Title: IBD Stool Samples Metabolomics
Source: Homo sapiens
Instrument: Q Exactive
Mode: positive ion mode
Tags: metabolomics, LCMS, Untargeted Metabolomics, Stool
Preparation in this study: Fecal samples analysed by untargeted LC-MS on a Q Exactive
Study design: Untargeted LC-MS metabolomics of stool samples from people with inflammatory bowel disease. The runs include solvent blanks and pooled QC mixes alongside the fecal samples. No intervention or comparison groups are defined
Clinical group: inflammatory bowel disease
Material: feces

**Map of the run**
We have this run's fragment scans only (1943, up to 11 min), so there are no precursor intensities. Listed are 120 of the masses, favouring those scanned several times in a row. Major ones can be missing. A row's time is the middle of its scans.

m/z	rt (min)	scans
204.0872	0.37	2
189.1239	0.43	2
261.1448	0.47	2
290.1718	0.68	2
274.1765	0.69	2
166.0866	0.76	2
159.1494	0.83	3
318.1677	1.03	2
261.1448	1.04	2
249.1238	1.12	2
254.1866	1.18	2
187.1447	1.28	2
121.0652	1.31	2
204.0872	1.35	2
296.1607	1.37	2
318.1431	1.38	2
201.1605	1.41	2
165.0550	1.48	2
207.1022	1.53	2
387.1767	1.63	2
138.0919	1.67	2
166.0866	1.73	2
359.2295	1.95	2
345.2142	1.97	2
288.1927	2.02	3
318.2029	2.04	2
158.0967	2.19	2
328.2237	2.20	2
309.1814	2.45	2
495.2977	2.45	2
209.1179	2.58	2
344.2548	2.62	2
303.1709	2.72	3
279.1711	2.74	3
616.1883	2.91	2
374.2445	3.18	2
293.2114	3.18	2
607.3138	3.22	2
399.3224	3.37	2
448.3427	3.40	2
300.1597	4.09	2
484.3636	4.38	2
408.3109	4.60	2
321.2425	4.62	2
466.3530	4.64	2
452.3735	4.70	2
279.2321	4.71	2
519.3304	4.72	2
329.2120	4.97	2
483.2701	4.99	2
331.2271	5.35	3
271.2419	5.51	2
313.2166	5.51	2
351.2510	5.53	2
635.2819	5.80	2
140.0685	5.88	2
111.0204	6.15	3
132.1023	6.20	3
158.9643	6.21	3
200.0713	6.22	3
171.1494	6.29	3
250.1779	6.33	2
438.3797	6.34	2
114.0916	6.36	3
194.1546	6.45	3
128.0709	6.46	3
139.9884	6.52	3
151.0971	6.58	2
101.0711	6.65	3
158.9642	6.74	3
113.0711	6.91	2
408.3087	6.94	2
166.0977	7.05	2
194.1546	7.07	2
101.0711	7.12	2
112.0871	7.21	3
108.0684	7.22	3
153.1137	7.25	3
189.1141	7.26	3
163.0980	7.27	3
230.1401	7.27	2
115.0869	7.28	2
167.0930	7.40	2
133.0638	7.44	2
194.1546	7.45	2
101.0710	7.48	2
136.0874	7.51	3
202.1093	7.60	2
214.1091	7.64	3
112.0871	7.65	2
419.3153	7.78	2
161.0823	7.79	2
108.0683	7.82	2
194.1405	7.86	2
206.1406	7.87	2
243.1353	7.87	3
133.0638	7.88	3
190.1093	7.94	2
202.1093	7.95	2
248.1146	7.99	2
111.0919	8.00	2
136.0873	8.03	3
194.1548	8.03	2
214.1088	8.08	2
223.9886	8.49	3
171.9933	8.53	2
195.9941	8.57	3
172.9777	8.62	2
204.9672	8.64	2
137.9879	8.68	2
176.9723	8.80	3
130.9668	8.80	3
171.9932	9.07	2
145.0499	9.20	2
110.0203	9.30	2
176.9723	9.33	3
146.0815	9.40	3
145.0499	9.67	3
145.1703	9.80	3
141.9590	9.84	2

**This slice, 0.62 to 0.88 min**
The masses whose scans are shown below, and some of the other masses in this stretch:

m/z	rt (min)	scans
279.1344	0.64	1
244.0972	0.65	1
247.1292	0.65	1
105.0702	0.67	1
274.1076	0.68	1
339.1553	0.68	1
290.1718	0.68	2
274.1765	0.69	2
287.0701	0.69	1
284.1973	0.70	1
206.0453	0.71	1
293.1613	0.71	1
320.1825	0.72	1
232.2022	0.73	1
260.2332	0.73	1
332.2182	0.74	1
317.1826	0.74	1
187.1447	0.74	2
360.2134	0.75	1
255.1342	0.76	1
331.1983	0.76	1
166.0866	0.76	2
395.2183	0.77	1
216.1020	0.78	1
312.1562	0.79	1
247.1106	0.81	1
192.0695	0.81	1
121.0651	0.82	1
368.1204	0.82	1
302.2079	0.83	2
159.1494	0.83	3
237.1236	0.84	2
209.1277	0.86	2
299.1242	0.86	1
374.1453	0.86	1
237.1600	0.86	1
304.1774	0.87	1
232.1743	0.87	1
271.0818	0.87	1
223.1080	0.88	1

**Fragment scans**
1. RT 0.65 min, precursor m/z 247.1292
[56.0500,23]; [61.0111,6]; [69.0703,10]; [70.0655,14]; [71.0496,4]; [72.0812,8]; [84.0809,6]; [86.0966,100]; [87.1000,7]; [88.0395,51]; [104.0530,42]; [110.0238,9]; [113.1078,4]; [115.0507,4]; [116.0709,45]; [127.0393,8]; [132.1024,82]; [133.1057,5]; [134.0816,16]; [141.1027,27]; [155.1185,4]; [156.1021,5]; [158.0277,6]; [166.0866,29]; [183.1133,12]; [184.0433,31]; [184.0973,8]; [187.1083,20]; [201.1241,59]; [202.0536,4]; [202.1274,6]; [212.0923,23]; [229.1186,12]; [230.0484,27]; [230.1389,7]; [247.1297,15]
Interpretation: Level 2: aspartylleucine | C10H18N2O5 | [M+H]+ | CC(C)CC(NC(=O)C(N)CC(=O)O)C(=O)O Stereochemistry is not determined.
Assigned peaks:
- 56.0500 = C3H6N+
- 69.0703 = C5H9+
- 70.0655 = C4H8N+
- 72.0812 = C4H10N+
- 84.0809 = C5H10N+
- 86.0966 = C5H12N+
- 88.0395 = C3H6NO2+
- 110.0238 = C5H4NO2+
- 113.1078 = C6H13N2+
- 115.0507 = C4H7N2O2+
- 116.0709 = C5H10NO2+
- 132.1024 = C6H14NO2+
- 141.1027 = C7H13N2O+
- 155.1185 = C8H15N2O+ loss of C2H4O4
- 156.1021 = C8H14NO2+ loss of C2H5NO3
- 166.0866 = C9H12NO2+
- 183.1133 = C9H15N2O2+ loss of CH2O2 + H2O
- 184.0973 = C9H14NO3+ loss of CH5NO2
- 187.1083 = C8H15N2O3+ loss of C2H4O2
- 201.1241 = C9H17N2O3+ loss of CH2O2
- 212.0923 = C10H14NO4+ loss of H2O + NH3
- 229.1186 = C10H17N2O4+ loss of H2O
- 247.1297 = C10H19N2O5+ (precursor)

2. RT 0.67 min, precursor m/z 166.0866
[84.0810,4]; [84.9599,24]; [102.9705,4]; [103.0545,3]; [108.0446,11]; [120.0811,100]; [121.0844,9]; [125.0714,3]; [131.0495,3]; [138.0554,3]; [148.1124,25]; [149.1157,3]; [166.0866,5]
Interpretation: The ion is C9H12NO2+. (p = 1.00).
Assigned peaks:
- 108.0446 = C6H6NO+ loss of C3H6O
- 120.0811 = C8H10N+ loss of CH2O2
- 166.0866 = C9H12NO2+ (precursor)

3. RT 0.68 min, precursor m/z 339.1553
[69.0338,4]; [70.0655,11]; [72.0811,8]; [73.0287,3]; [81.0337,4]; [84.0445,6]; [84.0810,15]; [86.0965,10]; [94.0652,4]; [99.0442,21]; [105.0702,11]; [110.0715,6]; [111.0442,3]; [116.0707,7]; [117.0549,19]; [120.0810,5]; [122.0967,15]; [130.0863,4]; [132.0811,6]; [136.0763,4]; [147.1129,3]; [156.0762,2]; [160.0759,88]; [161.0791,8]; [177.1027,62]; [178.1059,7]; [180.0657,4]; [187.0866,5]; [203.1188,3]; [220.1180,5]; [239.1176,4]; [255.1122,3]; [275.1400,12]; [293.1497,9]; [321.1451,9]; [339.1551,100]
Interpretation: C16H23N2O6+; most likely C16H22N2O6 as [M+H]+. No structure assigned. (p = 0.96).
Assigned peaks:
- 69.0338 = C4H5O+
- 70.0655 = C4H8N+
- 72.0811 = C4H10N+
- 81.0337 = C5H5O+
- 84.0445 = C4H6NO+
- 84.0810 = C5H10N+
- 86.0965 = C5H12N+
- 94.0652 = C6H8N+
- 99.0442 = C5H7O2+
- 105.0702 = C8H9+
- 116.0707 = C5H10NO2+
- 117.0549 = C5H9O3+
- 120.0810 = C8H10N+
- 122.0967 = C8H12N+
- 130.0863 = C6H12NO2+
- 132.0811 = C9H10N+
- 136.0763 = C8H10NO+
- 160.0759 = C10H10NO+
- 177.1027 = C10H13N2O+
- 180.0657 = C9H10NO3+
- 187.0866 = C11H11N2O+
- 220.1180 = C9H18NO5+
- 239.1176 = C15H15N2O+
- 275.1400 = C15H19N2O3+ loss of CH2O2 + H2O
- 293.1497 = C15H21N2O4+ loss of CH2O2
- 321.1451 = C16H21N2O5+ loss of H2O
- 339.1551 = C16H23N2O6+ (precursor)

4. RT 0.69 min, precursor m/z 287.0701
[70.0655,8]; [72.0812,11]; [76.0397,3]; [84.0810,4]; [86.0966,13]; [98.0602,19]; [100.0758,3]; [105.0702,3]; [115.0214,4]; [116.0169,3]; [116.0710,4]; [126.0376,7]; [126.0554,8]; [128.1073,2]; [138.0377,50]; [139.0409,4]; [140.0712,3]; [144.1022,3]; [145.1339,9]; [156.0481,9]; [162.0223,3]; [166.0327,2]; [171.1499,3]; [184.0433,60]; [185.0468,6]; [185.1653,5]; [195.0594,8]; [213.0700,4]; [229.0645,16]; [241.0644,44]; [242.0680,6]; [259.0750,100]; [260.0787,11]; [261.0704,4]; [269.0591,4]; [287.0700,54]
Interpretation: C11H15N2O5S+; most likely C11H14N2O5S as [M+H]+. No structure assigned. (p = 0.74).
Assigned peaks:
- 70.0655 = C4H8N+
- 72.0812 = C4H10N+
- 84.0810 = C5H10N+
- 86.0966 = C5H12N+
- 98.0602 = C5H8NO+
- 116.0710 = C5H10NO2+
- 126.0376 = C6H8NS+
- 126.0554 = C6H8NO2+
- 138.0377 = C7H8NS+
- 156.0481 = C7H10NOS+
- 184.0433 = C8H10NO2S+
- 195.0594 = C9H11N2OS+ loss of C2H4O4
- 229.0645 = C9H13N2O3S+ loss of C2H2O2
- 241.0644 = C10H13N2O3S+ loss of CH2O2
- 259.0750 = C10H15N2O4S+ loss of CO
- 287.0700 = C11H15N2O5S+ (precursor)

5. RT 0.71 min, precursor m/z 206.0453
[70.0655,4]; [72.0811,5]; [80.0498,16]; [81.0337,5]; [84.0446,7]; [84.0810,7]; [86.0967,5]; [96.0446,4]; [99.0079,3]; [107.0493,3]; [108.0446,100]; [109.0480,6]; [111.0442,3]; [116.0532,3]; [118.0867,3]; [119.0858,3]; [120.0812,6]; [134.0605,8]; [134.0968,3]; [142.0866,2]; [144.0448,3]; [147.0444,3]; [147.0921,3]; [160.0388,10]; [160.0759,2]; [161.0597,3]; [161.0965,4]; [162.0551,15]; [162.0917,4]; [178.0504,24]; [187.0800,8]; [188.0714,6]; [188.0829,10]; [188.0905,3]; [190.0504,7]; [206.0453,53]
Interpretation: The ion is C10H8NO4+. (p = 0.99).
Assigned peaks:
- 81.0337 = C5H5O+
- 108.0446 = C6H6NO+ loss of C4H2O3
- 134.0605 = C8H8NO+ loss of C2O3
- 160.0388 = C9H6NO2+ loss of CH2O2
- 162.0551 = C9H8NO2+ loss of CO2
- 178.0504 = C9H8NO3+ loss of CO
- 206.0453 = C10H8NO4+ (precursor)

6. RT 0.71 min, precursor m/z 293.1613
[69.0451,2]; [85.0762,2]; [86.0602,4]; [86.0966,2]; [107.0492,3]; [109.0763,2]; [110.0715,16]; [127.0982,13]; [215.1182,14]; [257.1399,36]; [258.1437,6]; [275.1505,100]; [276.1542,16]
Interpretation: Tentative composition C14H21N4O3+. This ion alone may not settle the call. (p = 0.70).
Assigned peaks:
- 110.0715 = C5H8N3+
- 127.0982 = C5H11N4+
- 215.1182 = C13H15N2O+ loss of CH6N2O2
- 257.1399 = C14H17N4O+ loss of 2 H2O
- 275.1505 = C14H19N4O2+ loss of H2O

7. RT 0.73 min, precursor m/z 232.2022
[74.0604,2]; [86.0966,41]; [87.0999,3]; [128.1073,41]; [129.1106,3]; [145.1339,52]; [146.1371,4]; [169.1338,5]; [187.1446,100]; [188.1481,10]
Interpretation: C11H26N3O2+; most likely C11H22N2O2 as [M+NH4]+. No structure assigned. (p = 0.90).
Assigned peaks:
- 86.0966 = C5H12N+
- 128.1073 = C7H14NO+
- 145.1339 = C7H17N2O+ loss of C4H9NO
- 169.1338 = C9H17N2O+
- 187.1446 = C9H19N2O2+ loss of C2H7N

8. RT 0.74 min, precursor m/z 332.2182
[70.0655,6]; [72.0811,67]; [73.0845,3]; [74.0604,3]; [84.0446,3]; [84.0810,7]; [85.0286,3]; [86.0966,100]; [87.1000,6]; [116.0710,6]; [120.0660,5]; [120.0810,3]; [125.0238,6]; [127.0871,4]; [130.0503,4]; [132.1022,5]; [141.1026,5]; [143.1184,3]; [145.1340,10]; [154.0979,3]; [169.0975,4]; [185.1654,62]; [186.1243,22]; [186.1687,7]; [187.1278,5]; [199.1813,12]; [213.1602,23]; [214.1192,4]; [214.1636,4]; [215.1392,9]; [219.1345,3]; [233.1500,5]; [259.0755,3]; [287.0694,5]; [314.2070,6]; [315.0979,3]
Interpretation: C15H30N3O5+; most likely C15H29N3O5 as [M+H]+. No structure assigned. (p = 0.97).
Candidates for C15H29N3O5 [M+H]+, with the chance of each:
- Leu-Val-Thr, CC(C)CC(N)C(=O)NC(C(=O)NC(C(=O)O)C(C)O)C(C)C (9%)
- Ile-Val-Thr, CCC(C)C(N)C(=O)NC(C(=O)NC(C(=O)O)C(C)O)C(C)C (3%)
- none of these (88%)
Assigned peaks:
- 70.0655 = C4H8N+
- 72.0811 = C4H10N+
- 84.0810 = C5H10N+
- 86.0966 = C5H12N+
- 116.0710 = C5H10NO2+
- 120.0660 = C4H10NO3+
- 125.0238 = C6H5O3+
- 127.0871 = C6H11N2O+
- 130.0503 = C5H8NO3+
- 132.1022 = C6H14NO2+
- 141.1026 = C7H13N2O+
- 145.1340 = C7H17N2O+
- 185.1654 = C10H21N2O+
- 186.1243 = C8H16N3O2+
- 199.1813 = C11H23N2O+
- 213.1602 = C11H21N2O2+
- 214.1192 = C9H16N3O3+
- 215.1392 = C10H19N2O3+
- 233.1500 = C10H21N2O4+ loss of C5H9NO
- 314.2070 = C15H28N3O4+ loss of H2O

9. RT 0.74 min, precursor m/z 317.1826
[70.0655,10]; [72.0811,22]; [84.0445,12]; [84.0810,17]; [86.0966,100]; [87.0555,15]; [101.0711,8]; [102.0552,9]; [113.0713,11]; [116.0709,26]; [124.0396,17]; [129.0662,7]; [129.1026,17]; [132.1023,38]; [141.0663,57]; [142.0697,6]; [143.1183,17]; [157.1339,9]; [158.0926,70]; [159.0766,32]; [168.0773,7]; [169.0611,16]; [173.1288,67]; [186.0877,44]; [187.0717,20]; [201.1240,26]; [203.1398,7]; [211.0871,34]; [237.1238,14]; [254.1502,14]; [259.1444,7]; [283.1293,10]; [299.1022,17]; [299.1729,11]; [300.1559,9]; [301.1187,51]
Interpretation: C13H25N4O5+; most likely C13H24N4O5 as [M+H]+. No structure assigned. (p = 0.99).
Candidates for C13H24N4O5 [M+H]+, with the chance of each:
- Asn-Ala-Ile, CCC(C)C(NC(=O)C(C)NC(=O)C(N)CC(N)=O)C(=O)O (11%)
- Asn-Ala-Leu, CC(C)CC(NC(=O)C(C)NC(=O)C(N)CC(N)=O)C(=O)O (11%)
- none of these (78%)
Assigned peaks:
- 70.0655 = C4H8N+
- 72.0811 = C4H10N+
- 84.0445 = C4H6NO+
- 84.0810 = C5H10N+
- 86.0966 = C5H12N+
- 87.0555 = C3H7N2O+
- 101.0711 = C4H9N2O+
- 102.0552 = C4H8NO2+
- 113.0713 = C5H9N2O+
- 116.0709 = C5H10NO2+
- 124.0396 = C6H6NO2+
- 129.0662 = C5H9N2O2+
- 129.1026 = C6H13N2O+
- 132.1023 = C6H14NO2+
- 141.0663 = C6H9N2O2+
- 143.1183 = C7H15N2O+
- 157.1339 = C8H17N2O+
- 158.0926 = C6H12N3O2+
- 159.0766 = C6H11N2O3+
- 168.0773 = C7H10N3O2+
- 169.0611 = C7H9N2O3+
- 173.1288 = C8H17N2O2+
- 186.0877 = C7H12N3O3+
- 187.0717 = C7H11N2O4+
- 201.1240 = C9H17N2O3+
- 203.1398 = C9H19N2O3+
- 237.1238 = C12H17N2O3+
- 254.1502 = C12H20N3O3+ loss of CH5NO2
- 299.1729 = C13H23N4O4+ loss of H2O
- 300.1559 = C13H22N3O5+ loss of NH3

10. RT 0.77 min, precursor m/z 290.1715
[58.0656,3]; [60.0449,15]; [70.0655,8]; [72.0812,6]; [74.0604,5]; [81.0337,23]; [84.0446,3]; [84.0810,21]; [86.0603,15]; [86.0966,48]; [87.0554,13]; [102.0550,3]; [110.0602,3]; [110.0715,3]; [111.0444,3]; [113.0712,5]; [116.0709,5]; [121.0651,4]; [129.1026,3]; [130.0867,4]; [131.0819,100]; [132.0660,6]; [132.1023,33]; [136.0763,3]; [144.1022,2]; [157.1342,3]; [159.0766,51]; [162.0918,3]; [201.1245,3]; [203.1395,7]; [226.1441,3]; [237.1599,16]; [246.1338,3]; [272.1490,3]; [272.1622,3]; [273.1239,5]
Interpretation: C12H24N3O5+; most likely C12H23N3O5 as [M+H]+. No structure assigned. (p = 0.95).
Candidates for C12H23N3O5 [M+H]+, with the chance of each:
- Gly-Thr-Leu, CC(C)CC(NC(=O)C(NC(=O)CN)C(C)O)C(=O)O (14%)
- Gly-Thr-Ile, CCC(C)C(NC(=O)C(NC(=O)CN)C(C)O)C(=O)O (3%)
- none of these (83%)
Assigned peaks:
- 60.0449 = C2H6NO+
- 70.0655 = C4H8N+
- 72.0812 = C4H10N+
- 74.0604 = C3H8NO+
- 81.0337 = C5H5O+
- 84.0810 = C5H10N+
- 86.0603 = C4H8NO+
- 86.0966 = C5H12N+
- 87.0554 = C3H7N2O+
- 113.0712 = C5H9N2O+
- 116.0709 = C5H10NO2+
- 121.0651 = C8H9O+
- 130.0867 = C6H12NO2+
- 131.0819 = C5H11N2O2+
- 132.0660 = C5H10NO3+
- 132.1023 = C6H14NO2+
- 159.0766 = C6H11N2O3+
- 203.1395 = C9H19N2O3+ loss of C3H5NO2

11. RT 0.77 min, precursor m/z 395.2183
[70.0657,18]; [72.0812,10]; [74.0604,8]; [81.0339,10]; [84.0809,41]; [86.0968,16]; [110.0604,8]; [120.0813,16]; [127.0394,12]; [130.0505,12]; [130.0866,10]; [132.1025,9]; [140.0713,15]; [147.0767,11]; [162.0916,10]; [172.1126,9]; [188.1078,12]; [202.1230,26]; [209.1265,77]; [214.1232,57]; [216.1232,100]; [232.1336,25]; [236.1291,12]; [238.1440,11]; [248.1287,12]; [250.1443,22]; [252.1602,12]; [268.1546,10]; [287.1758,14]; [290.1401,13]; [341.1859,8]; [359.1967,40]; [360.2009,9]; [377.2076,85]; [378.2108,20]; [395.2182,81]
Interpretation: C20H31N2O6+; most likely C20H30N2O6 as [M+H]+. No structure assigned. (p = 0.79).
Assigned peaks:
- 70.0657 = C4H8N+
- 72.0812 = C4H10N+
- 74.0604 = C3H8NO+
- 81.0339 = C5H5O+
- 84.0809 = C5H10N+
- 86.0968 = C5H12N+
- 110.0604 = C6H8NO+
- 120.0813 = C8H10N+
- 127.0394 = C6H7O3+
- 130.0505 = C5H8NO3+
- 130.0866 = C6H12NO2+
- 132.1025 = C6H14NO2+
- 140.0713 = C7H10NO2+
- 147.0767 = C5H11N2O3+
- 162.0916 = C10H12NO+
- 172.1126 = C12H14N+
- 188.1078 = C12H14NO+
- 202.1230 = C13H16NO+
- 214.1232 = C14H16NO+
- 216.1232 = C10H18NO4+
- 232.1336 = C14H18NO2+
- 236.1291 = C13H18NO3+
- 238.1440 = C13H20NO3+
- 248.1287 = C14H18NO3+
- 250.1443 = C14H20NO3+
- 252.1602 = C14H22NO3+
- 268.1546 = C14H22NO4+
- 287.1758 = C17H23N2O2+
- 290.1401 = C16H20NO4+
- 341.1859 = C20H25N2O3+ loss of 3 H2O
- 359.1967 = C20H27N2O4+ loss of 2 H2O
- 377.2076 = C20H29N2O5+ loss of H2O
- 395.2182 = C20H31N2O6+ (precursor)

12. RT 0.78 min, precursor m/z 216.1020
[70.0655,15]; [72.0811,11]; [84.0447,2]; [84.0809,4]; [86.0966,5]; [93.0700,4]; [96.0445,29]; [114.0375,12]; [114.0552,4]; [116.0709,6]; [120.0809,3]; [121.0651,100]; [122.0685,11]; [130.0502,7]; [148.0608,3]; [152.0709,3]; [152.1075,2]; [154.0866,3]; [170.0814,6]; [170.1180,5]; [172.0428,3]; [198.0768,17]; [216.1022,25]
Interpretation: The ion is C13H14NO2+. (p = 1.00).
Assigned peaks:
- 70.0655 = C4H8N+
- 96.0445 = C5H6NO+
- 116.0709 = C5H10NO2+
- 121.0651 = C8H9O+ loss of C5H5NO
- 216.1022 = C13H14NO2+ (precursor)

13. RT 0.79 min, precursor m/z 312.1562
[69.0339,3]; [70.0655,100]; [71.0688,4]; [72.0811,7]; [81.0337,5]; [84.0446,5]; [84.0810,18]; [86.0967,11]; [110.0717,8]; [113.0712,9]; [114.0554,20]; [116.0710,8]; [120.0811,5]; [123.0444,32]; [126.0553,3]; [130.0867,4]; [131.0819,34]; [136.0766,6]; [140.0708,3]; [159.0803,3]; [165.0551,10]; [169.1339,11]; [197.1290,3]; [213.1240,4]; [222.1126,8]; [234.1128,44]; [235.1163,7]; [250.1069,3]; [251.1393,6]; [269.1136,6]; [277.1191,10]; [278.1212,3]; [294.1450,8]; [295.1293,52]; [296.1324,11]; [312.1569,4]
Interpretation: C14H22N3O5+; most likely C14H21N3O5 as [M+H]+. No structure assigned. (p = 0.82).
Assigned peaks:
- 70.0655 = C4H8N+
- 72.0811 = C4H10N+
- 81.0337 = C5H5O+
- 84.0446 = C4H6NO+
- 84.0810 = C5H10N+
- 86.0967 = C5H12N+
- 110.0717 = C5H8N3+
- 113.0712 = C5H9N2O+
- 114.0554 = C5H8NO2+
- 116.0710 = C5H10NO2+
- 120.0811 = C8H10N+
- 123.0444 = C7H7O2+
- 131.0819 = C5H11N2O2+
- 136.0766 = C8H10NO+
- 165.0551 = C9H9O3+
- 169.1339 = C9H17N2O+
- 222.1126 = C12H16NO3+ loss of C2H6N2O2
- 234.1128 = C13H16NO3+ loss of CH6N2O2
- 251.1393 = C13H19N2O3+ loss of CH3NO2
- 269.1136 = C12H17N2O5+ loss of C2H5N
- 277.1191 = C14H17N2O4+ loss of H2O + NH3
- 294.1450 = C14H20N3O4+ loss of H2O
- 295.1293 = C14H19N2O5+ loss of NH3
- 312.1569 = C14H22N3O5+ (precursor)

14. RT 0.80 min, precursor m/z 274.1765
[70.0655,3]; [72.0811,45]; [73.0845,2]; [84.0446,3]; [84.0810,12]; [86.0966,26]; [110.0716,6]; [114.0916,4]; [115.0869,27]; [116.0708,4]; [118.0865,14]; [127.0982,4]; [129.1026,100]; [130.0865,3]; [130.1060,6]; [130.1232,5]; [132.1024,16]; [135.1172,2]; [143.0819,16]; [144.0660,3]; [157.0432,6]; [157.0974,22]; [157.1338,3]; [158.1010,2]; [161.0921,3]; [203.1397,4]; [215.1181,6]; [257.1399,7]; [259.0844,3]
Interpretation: C12H24N3O4+; most likely C12H23N3O4 as [M+H]+. No structure assigned. (p = 0.98).
Candidates for C12H23N3O4 [M+H]+, with the chance of each:
- Gly-Val-Val, CC(C)C(NC(=O)C(NC(=O)CN)C(C)C)C(=O)O (6%)
- Ala-Ala-Ile, CCC(C)C(NC(=O)C(C)NC(=O)C(C)N)C(=O)O (4%)
- none of these (90%)
Assigned peaks:
- 72.0811 = C4H10N+
- 84.0810 = C5H10N+
- 86.0966 = C5H12N+
- 110.0716 = C5H8N3+
- 114.0916 = C6H12NO+
- 115.0869 = C5H11N2O+
- 116.0708 = C5H10NO2+
- 118.0865 = C5H12NO2+
- 129.1026 = C6H13N2O+
- 130.1232 = C7H16NO+
- 132.1024 = C6H14NO2+
- 143.0819 = C6H11N2O2+
- 157.0974 = C7H13N2O2+
- 203.1397 = C9H19N2O3+ loss of C3H5NO

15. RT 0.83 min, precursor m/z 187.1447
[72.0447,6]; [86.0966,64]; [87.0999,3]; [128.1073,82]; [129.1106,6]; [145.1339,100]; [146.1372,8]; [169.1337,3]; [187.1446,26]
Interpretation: Level 2: N-(5-acetamidopentyl)acetamide | C9H18N2O2 | [M+H]+ | N(CCCCCNC(C)=O)C(C)=O.
Assigned peaks:
- 72.0447 = C3H6NO+
- 86.0966 = C5H12N+
- 128.1073 = C7H14NO+ from *CCCCCNC(C)=O
- 145.1339 = C7H17N2O+ loss of C2H2O
- 169.1337 = C9H17N2O+ loss of H2O
- 187.1446 = C9H19N2O2+ (precursor)

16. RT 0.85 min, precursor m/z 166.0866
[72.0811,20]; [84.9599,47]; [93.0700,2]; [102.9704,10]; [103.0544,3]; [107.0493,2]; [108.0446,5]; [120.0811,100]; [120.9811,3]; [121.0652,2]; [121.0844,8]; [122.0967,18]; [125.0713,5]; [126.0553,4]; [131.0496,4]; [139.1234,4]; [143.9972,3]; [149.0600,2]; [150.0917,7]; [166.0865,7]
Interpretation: The ion is C9H12NO2+. Possibly formed in the source. (p = 1.00).
Assigned peaks:
- 108.0446 = C6H6NO+ loss of C3H6O
- 120.0811 = C8H10N+ loss of CH2O2
- 122.0967 = C8H12N+ loss of CO2
- 166.0865 = C9H12NO2+ (precursor)

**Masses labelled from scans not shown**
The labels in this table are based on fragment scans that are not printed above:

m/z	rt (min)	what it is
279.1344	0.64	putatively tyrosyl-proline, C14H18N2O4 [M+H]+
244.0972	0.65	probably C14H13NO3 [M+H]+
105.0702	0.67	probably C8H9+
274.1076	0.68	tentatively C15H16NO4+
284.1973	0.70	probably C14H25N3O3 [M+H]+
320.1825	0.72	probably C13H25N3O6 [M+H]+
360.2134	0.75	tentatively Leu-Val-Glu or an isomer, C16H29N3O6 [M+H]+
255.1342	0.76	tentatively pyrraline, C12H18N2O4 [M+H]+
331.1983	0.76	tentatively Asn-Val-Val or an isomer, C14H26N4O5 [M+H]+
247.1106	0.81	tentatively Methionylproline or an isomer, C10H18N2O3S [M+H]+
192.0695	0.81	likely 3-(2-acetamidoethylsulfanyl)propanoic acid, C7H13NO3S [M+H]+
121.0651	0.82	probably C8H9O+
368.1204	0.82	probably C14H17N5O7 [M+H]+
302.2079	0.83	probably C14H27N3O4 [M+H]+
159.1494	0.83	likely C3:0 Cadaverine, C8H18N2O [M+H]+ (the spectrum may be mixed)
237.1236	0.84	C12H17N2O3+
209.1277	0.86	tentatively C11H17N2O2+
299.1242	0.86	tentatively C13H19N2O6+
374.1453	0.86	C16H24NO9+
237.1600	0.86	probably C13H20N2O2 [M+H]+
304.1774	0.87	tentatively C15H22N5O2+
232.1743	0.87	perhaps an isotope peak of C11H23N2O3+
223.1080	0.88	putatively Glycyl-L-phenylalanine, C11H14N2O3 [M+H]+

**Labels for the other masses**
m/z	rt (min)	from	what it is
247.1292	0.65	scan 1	putatively aspartylleucine or an isomer, C10H18N2O5 [M+H]+
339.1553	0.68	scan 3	probably C16H22N2O6 [M+H]+
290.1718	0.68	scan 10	probably C12H23N3O5 [M+H]+
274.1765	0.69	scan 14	probably C12H23N3O4 [M+H]+
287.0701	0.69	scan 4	probably C11H14N2O5S [M+H]+
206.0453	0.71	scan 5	C10H8NO4+
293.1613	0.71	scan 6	tentatively C14H21N4O3+
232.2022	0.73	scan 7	probably C11H22N2O2 [M+NH4]+
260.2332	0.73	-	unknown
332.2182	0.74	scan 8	probably C15H29N3O5 [M+H]+
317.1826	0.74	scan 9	probably C13H24N4O5 [M+H]+
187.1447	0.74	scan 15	putatively N-(5-acetamidopentyl)acetamide, C9H18N2O2 [M+H]+
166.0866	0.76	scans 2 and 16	C9H12NO2+
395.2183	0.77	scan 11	probably C20H30N2O6 [M+H]+
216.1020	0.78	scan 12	C13H14NO2+
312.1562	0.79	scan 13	probably C14H21N3O5 [M+H]+
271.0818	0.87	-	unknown